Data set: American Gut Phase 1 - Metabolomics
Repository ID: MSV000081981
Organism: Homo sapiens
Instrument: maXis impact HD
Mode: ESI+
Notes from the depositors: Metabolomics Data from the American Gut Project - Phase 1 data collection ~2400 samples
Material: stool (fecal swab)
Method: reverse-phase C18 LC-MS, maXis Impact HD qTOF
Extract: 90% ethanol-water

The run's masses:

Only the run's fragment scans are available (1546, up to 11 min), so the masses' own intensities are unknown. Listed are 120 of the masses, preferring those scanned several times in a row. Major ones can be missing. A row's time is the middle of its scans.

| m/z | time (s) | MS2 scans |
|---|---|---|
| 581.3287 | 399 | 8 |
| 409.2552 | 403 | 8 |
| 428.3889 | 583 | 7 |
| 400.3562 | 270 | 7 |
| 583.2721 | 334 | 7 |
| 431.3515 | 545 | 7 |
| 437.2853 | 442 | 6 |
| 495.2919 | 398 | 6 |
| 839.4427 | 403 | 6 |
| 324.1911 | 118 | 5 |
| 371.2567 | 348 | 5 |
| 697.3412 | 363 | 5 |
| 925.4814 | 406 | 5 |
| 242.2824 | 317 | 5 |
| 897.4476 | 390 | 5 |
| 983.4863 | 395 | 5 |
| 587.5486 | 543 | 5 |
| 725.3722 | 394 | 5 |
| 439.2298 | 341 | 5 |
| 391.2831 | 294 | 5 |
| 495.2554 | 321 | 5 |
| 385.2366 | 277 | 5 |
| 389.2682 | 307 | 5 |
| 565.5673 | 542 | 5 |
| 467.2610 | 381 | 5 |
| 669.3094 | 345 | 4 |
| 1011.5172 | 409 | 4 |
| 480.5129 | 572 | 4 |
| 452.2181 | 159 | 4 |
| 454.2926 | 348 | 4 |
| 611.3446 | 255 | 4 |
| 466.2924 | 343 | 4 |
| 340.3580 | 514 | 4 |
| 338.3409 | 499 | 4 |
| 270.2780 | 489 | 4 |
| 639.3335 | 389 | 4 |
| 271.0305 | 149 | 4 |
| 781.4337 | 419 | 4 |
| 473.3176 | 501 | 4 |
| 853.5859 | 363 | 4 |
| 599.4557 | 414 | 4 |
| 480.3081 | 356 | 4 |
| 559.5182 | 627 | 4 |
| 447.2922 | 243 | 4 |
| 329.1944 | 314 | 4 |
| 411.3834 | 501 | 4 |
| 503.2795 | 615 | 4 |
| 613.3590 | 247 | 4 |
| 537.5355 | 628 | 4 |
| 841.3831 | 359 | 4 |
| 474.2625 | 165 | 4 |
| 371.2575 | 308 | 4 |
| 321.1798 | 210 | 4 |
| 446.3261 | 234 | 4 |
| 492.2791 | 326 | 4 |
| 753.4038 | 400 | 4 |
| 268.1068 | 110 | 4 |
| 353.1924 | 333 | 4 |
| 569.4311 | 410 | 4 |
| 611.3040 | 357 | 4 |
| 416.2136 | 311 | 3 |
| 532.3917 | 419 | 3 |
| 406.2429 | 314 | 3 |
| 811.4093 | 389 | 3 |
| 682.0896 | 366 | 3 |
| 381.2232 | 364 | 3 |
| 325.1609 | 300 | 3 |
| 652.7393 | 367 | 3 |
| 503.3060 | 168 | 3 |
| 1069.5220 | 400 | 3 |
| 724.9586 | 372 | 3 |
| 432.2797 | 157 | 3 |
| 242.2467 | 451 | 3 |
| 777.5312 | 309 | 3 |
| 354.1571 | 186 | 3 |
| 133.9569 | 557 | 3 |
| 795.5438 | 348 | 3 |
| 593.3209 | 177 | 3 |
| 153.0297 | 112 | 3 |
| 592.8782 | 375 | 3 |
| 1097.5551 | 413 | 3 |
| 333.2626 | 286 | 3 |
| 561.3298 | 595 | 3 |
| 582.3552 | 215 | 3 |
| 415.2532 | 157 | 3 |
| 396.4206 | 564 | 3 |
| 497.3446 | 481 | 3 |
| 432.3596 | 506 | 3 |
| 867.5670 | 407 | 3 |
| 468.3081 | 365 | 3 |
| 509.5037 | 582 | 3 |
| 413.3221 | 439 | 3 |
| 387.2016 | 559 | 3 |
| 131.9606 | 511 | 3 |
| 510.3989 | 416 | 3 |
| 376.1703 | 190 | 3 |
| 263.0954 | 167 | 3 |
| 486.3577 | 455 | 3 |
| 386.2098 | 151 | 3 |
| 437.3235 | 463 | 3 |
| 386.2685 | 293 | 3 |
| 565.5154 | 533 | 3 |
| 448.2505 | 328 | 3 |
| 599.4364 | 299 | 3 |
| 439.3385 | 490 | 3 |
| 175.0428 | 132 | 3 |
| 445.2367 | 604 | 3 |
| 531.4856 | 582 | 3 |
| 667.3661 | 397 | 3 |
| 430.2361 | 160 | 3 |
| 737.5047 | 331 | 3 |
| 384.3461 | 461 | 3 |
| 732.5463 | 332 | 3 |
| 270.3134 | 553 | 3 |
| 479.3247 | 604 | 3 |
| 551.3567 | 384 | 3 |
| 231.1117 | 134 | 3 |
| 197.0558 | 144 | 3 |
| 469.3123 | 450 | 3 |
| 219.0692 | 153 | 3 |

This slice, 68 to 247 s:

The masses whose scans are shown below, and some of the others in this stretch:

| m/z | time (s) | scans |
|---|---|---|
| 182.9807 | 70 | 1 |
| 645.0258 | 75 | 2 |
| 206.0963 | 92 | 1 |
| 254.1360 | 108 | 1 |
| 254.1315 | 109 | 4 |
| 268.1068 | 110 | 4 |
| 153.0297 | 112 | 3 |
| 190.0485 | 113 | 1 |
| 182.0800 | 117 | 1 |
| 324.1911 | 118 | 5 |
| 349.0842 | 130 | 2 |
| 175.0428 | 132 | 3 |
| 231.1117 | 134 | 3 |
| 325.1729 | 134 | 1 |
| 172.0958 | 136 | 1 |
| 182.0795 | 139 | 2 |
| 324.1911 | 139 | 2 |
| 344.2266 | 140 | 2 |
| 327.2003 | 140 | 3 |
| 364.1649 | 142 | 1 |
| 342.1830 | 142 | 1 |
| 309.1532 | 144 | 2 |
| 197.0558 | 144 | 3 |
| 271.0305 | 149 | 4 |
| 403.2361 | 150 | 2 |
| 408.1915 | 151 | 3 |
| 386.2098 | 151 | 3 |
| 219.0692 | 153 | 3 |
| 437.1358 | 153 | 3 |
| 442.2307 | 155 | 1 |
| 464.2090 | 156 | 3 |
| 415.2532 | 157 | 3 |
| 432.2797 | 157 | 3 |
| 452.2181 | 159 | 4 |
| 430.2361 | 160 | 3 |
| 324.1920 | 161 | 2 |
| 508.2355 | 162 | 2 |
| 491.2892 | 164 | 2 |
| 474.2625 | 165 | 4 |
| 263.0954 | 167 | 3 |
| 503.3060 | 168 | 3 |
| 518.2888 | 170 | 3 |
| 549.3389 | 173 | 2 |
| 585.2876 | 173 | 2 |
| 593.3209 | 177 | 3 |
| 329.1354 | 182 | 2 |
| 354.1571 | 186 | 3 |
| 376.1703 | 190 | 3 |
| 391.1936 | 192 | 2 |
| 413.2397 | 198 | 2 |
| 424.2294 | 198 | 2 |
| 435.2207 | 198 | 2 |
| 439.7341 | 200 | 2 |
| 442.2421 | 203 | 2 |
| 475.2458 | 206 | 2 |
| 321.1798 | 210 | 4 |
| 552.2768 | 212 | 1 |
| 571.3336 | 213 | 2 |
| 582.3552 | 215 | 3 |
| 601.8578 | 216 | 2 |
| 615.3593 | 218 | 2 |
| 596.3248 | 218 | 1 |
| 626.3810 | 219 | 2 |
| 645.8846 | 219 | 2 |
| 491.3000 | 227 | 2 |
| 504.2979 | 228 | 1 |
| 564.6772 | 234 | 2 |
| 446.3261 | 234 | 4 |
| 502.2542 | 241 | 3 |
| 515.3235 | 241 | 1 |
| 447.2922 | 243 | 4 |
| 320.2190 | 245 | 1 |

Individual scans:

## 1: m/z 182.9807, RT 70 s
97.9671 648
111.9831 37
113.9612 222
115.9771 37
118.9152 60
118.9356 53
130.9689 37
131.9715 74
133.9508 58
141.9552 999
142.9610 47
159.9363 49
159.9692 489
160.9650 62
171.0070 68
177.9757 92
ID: Likely inorganic or metal-containing ion. Confidence 0.80.

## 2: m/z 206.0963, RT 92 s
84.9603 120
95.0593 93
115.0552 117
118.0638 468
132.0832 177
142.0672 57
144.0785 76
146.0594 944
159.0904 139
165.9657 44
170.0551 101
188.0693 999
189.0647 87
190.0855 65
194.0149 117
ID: Formula: undetermined. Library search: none.

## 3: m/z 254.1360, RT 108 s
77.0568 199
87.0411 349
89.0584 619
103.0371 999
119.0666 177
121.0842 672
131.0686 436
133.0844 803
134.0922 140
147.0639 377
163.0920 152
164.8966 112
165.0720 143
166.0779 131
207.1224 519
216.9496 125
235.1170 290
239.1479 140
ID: Composition C11H21NNaO4+; not identified further. This ion alone may not settle the call.

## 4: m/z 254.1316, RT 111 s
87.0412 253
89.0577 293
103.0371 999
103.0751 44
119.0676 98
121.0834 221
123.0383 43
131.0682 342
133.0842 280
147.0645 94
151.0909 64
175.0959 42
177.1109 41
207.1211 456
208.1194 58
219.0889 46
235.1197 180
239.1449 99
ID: Probably not a sample metabolite as such: magnesium adduct ion, MgC8H21N3O3Na+. Confidence 0.52.

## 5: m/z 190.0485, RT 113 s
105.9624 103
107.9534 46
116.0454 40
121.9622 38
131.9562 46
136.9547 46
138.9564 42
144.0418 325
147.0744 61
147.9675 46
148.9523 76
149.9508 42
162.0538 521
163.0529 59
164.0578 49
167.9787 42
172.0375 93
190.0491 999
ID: Composition C10H8NO3+; not identified further. This scan alone may not settle the call.

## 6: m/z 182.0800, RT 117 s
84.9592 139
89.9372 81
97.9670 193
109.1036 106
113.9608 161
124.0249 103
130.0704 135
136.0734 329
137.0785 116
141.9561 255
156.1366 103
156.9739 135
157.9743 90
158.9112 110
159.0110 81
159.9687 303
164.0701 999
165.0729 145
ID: Composition C9H12NO3+; not identified further. This scan alone may not settle the call. Some main peaks are unassigned, so the spectrum may be mixed.

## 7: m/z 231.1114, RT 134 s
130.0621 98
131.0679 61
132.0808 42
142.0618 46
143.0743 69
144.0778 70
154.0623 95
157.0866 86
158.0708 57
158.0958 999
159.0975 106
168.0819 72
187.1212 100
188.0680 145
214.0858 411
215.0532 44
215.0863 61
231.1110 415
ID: [M+H]+ of C13H14N2O2, probably Tetrahydroharman-3-carboxylic acid, CC1NC(C(=O)O)Cc2c1[nH]c1ccccc21. This scan alone may not settle the call. Confidence 0.73.
Fragment ions: 132.0808: C9H10N+ (C4H5NO2 lost); 158.0958: C11H12N+ (C2H3NO2 lost); 214.0858: C13H12NO2+ (NH3 lost); 231.1110: C13H15N2O2+ precursor
Ranked candidates for C13H14N2O2 [M+H]+: Tetrahydroharman-3-carboxylic acid, CC1NC(C(=O)O)Cc2c1[nH]c1ccccc21: 0.73; something else: 0.27

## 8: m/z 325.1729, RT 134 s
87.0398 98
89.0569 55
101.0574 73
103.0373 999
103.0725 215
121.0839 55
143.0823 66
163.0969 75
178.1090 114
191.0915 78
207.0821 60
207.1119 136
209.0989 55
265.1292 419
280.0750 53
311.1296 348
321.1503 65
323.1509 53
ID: Ion formula probably C14H26N2NaO5+. This ion alone may not settle the call.

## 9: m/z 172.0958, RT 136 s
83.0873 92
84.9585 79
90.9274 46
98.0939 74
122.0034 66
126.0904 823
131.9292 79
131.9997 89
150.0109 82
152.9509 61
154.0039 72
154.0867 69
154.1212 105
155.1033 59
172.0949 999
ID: Precursor loses CH2O2 to 126.0904. Ranked ion formulas (unconfirmed): C8H14NO3+, score 0.70. The first would be C8H13NO3 as [M+H]+. Assuming C8H14NO3+: peaks explained: 154.0867 C8H12NO2+, 126.0904 C7H12NO+. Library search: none.

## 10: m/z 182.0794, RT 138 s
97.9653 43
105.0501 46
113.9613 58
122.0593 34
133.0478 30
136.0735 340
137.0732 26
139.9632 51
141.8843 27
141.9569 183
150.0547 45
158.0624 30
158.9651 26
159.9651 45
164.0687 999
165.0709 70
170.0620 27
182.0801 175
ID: Precursor loses H2O to 164.0687, CH2O2 to 136.0735. Ranked ion formulas (unconfirmed): C7H13NNaO3+, score 0.15. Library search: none.

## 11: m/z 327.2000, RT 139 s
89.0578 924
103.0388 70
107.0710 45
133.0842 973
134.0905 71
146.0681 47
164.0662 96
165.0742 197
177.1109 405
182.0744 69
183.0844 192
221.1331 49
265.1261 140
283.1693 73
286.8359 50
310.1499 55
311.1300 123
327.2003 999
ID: Ion formula probably C14H31O8+. This scan alone may not settle the call. Some main peaks are unassigned, so the spectrum may be mixed.

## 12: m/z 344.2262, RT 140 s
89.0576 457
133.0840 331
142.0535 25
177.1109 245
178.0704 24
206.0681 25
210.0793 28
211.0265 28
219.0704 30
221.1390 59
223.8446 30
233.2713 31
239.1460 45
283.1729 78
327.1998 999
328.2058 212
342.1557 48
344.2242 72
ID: [M+NH4]+ of C14H30O8, probably heptaethylene glycol, OCCOCCOCCOCCOCCOCCOCCO. Confidence 0.88. Class: Organooxygen compounds. This scan alone may not settle the call.
Fragment ions: 177.1109: C8H17O4+ from *CCOCCOCCOCCO; 283.1729: C12H27O7+ from *OCCOCCOCCOCCOCCOCCO; 327.1998: C14H31O8+ (NH3 lost); 344.2242: C14H34NO8+ precursor
Ranked candidates for C14H30O8 [M+NH4]+: heptaethylene glycol, OCCOCCOCCOCCOCCOCCOCCO: 0.88; something else: 0.12

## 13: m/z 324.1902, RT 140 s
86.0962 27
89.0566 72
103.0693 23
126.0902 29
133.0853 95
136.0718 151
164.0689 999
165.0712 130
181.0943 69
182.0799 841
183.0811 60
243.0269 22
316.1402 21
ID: Ion formula probably C14H27N3NaO4+. This ion alone may not settle the call. Confidence 0.79.
Fragment ions: 136.0718: C3H10N3O3+; 164.0689: C7H11NNaO2+; 181.0943: C7H14N2NaO2+; 182.0799: C9H12NO3+

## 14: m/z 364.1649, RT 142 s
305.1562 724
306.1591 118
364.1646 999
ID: Ion formula probably C21H22N3O3+. This scan alone may not settle the call.

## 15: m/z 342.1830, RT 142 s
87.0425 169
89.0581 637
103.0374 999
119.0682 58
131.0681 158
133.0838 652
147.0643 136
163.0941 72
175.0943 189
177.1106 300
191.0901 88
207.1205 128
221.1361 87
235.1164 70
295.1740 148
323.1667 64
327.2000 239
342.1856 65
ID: Probably not a sample metabolite as such: magnesium adduct ion, MgC11H30N2O8+. Confidence 0.59.

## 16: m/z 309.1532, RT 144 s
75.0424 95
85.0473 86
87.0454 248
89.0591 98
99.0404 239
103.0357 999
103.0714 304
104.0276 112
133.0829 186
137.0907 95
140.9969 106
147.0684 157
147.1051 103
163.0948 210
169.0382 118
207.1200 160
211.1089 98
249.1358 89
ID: Ion formula probably C13H25O8+. This scan alone may not settle the call. Some main peaks are unassigned, so the spectrum may be mixed.

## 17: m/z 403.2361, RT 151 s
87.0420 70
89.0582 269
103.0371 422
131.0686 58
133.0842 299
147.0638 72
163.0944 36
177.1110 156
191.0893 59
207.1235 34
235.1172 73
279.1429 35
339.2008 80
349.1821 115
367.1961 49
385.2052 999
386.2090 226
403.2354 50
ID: Probably not a sample metabolite as such: magnesium adduct ion, MgC14H36N4O6Na+. Confidence 0.73.

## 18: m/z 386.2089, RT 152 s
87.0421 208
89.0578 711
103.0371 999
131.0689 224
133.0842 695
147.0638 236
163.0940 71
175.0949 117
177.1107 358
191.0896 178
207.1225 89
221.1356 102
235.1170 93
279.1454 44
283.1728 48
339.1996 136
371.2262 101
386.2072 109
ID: Probably not a sample metabolite as such: magnesium adduct ion, MgC13H34N2O9+. Confidence 0.74.

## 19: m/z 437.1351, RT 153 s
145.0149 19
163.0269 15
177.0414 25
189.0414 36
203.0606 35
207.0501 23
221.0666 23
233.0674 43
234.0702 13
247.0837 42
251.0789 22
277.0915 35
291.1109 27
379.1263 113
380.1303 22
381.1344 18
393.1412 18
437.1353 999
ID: Likely metal adduct ion. Confidence 0.59.

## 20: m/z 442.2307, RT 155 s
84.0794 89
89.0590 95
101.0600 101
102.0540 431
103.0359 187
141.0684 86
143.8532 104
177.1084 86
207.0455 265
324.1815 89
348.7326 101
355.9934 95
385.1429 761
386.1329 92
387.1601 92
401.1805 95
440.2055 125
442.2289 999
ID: Fragments with one fitting formula: 102.0540 C4H8NO2+, 101.0600 C5H9O2+, 89.0590 C4H9O2+. Formula: undetermined. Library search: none.

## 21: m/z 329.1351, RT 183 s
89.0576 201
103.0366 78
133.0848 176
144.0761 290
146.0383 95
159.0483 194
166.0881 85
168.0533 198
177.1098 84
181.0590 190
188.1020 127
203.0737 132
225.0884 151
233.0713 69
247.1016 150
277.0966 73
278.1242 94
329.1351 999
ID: Fragments with one fitting formula: 144.0761 C5H10N3O2+. Formula: undetermined. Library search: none.

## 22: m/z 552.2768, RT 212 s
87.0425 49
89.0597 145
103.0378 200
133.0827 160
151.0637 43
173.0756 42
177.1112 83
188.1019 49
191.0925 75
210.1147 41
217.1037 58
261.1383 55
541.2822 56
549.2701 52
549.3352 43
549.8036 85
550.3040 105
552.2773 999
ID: Fragments with one fitting formula: 89.0597 C4H9O2+. Formula: undetermined. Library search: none.

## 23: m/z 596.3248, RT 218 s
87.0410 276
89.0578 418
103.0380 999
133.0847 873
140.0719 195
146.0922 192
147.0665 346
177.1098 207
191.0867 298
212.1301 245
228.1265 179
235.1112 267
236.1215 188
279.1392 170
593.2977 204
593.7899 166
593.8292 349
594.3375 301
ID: Fragments with one fitting formula: 103.0380 C4H7O3+. Formula: undetermined. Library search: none.

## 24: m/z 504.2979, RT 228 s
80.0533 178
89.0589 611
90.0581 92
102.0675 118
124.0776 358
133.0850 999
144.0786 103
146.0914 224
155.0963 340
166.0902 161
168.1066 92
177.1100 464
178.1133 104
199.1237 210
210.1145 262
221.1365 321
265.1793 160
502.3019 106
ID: Ion formula probably C21H46NO12+. This scan alone may not settle the call.

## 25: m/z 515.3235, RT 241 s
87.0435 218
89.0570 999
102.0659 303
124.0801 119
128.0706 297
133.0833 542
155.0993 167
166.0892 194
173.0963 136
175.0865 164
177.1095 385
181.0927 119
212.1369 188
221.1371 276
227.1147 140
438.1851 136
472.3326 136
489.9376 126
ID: Fragments with one fitting formula: 128.0706 C6H10NO2+, 87.0435 C4H7O2+. Formula: undetermined. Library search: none.

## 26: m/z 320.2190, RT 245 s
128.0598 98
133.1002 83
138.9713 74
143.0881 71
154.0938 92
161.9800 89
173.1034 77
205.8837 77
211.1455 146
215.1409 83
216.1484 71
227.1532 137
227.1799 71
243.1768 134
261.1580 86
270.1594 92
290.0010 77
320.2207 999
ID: Ion formula probably C17H31NNaO3+. This ion alone may not settle the call.

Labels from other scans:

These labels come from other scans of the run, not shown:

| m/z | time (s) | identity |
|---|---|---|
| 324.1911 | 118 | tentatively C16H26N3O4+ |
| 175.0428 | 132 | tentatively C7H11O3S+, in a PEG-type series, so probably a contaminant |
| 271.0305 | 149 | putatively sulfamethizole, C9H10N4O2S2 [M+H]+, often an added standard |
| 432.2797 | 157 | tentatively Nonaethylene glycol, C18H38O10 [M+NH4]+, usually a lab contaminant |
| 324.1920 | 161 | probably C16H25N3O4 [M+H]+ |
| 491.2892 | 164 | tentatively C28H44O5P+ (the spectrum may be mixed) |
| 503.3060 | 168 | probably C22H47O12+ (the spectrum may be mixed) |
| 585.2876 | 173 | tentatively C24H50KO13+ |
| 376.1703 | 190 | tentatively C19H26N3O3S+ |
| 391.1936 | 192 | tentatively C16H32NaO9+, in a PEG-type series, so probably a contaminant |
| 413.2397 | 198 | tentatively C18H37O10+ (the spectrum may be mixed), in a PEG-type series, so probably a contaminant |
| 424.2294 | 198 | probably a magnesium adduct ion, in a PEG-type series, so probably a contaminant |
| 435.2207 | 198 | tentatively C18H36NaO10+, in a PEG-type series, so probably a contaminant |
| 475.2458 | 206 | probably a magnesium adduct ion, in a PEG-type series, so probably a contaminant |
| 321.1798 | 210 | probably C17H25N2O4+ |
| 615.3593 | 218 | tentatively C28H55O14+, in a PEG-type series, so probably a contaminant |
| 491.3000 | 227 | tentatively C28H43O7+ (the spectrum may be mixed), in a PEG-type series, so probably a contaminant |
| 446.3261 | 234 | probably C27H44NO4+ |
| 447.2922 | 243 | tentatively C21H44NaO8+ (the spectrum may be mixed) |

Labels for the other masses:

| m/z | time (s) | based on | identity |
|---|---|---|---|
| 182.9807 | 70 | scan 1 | probably an inorganic or metal-containing ion |
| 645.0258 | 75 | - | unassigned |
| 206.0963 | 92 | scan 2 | unassigned |
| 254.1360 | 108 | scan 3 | probably C11H21NNaO4+ |
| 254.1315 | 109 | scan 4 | probably a magnesium adduct ion |
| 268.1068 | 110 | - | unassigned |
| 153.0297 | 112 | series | probably a PEG-type polymer or detergent, in a series 44.026 Da apart in neutral mass |
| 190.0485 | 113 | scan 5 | probably C10H8NO3+ |
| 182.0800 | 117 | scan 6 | probably C9H12NO3+ (the spectrum may be mixed) |
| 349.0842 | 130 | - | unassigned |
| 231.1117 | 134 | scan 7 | likely Tetrahydroharman-3-carboxylic acid, C13H14N2O2 [M+H]+ |
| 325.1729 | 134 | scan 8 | tentatively C14H26N2NaO5+ |
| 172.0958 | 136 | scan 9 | unassigned |
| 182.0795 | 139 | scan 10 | unassigned |
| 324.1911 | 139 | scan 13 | tentatively C14H27N3NaO4+ |
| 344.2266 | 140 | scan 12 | likely heptaethylene glycol, C14H30O8 [M+NH4]+, usually a lab contaminant |
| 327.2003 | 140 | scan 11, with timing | probably [M+H]+ of the molecule that gives 344.2266 (likely heptaethylene glycol), usually a lab contaminant |
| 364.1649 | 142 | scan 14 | tentatively C21H22N3O3+ |
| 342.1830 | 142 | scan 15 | probably a magnesium adduct ion, in a PEG-type series, so probably a contaminant |
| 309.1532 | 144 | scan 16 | tentatively C13H25O8+ (the spectrum may be mixed) |
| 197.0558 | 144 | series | probably a PEG-type polymer or detergent, in a series 44.026 Da apart in neutral mass |
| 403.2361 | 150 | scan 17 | probably a magnesium adduct ion |
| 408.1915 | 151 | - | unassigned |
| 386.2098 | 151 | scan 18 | probably a magnesium adduct ion, in a PEG-type series, so probably a contaminant |
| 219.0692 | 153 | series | probably a PEG-type polymer or detergent, in a series 44.026 Da apart in neutral mass |
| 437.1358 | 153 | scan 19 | probably a metal adduct ion |
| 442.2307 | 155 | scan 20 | unassigned |
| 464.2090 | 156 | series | probably a PEG-type polymer or detergent, in a series 44.026 Da apart in neutral mass |
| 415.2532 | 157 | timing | probably [M+H]+ of the molecule that gives 432.2797 (tentatively Nonaethylene glycol), usually a lab contaminant |
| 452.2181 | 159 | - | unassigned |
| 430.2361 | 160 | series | probably a PEG-type polymer or detergent, in a series 44.026 Da apart in neutral mass |
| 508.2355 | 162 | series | probably a PEG-type polymer or detergent, in a series 44.026 Da apart in neutral mass |
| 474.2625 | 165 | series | probably a PEG-type polymer or detergent, in a series 44.026 Da apart in neutral mass |
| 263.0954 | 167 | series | probably a PEG-type polymer or detergent, in a series 44.026 Da apart in neutral mass |
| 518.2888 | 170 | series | probably a PEG-type polymer or detergent, in a series 44.026 Da apart in neutral mass |
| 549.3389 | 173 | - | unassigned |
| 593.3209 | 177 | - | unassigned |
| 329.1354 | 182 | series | probably a PEG-type polymer or detergent, in a series 44.026 Da apart in neutral mass |
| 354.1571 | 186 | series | probably a PEG-type polymer or detergent, in a series 44.026 Da apart in neutral mass |
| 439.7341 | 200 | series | probably a PEG-type polymer or detergent, in a series 44.026 Da apart in neutral mass |
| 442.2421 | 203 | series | probably a PEG-type polymer or detergent, in a series 44.026 Da apart in neutral mass |
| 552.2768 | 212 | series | probably a PEG-type polymer or detergent, in a series 44.026 Da apart in neutral mass |
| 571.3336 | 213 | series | probably a PEG-type polymer or detergent, in a series 44.026 Da apart in neutral mass |
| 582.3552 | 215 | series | probably a PEG-type polymer or detergent, in a series 44.026 Da apart in neutral mass |
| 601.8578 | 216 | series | probably a PEG-type polymer or detergent, in a series 44.026 Da apart in neutral mass |
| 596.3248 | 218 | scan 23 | unassigned |
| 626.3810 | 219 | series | probably a PEG-type polymer or detergent, in a series 44.026 Da apart in neutral mass |
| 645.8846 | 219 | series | probably a PEG-type polymer or detergent, in a series 44.026 Da apart in neutral mass |
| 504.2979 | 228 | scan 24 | tentatively C21H46NO12+ |
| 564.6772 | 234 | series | probably a PEG-type polymer or detergent, in a series 44.026 Da apart in neutral mass |
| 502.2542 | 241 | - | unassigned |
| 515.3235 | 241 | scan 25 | unassigned |
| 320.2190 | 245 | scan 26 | tentatively C17H31NNaO3+ |

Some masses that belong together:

- At 140 s, 2 masses probably come from one molecule, likely heptaethylene glycol (C14H30O8), usually a lab contaminant: 344.2266 [M+NH4]+ and 327.2003 [M+H]+.
- At 157 s, 2 masses probably come from one molecule, tentatively Nonaethylene glycol (C18H38O10), usually a lab contaminant: 432.2797 [M+NH4]+ and 415.2532 [M+H]+.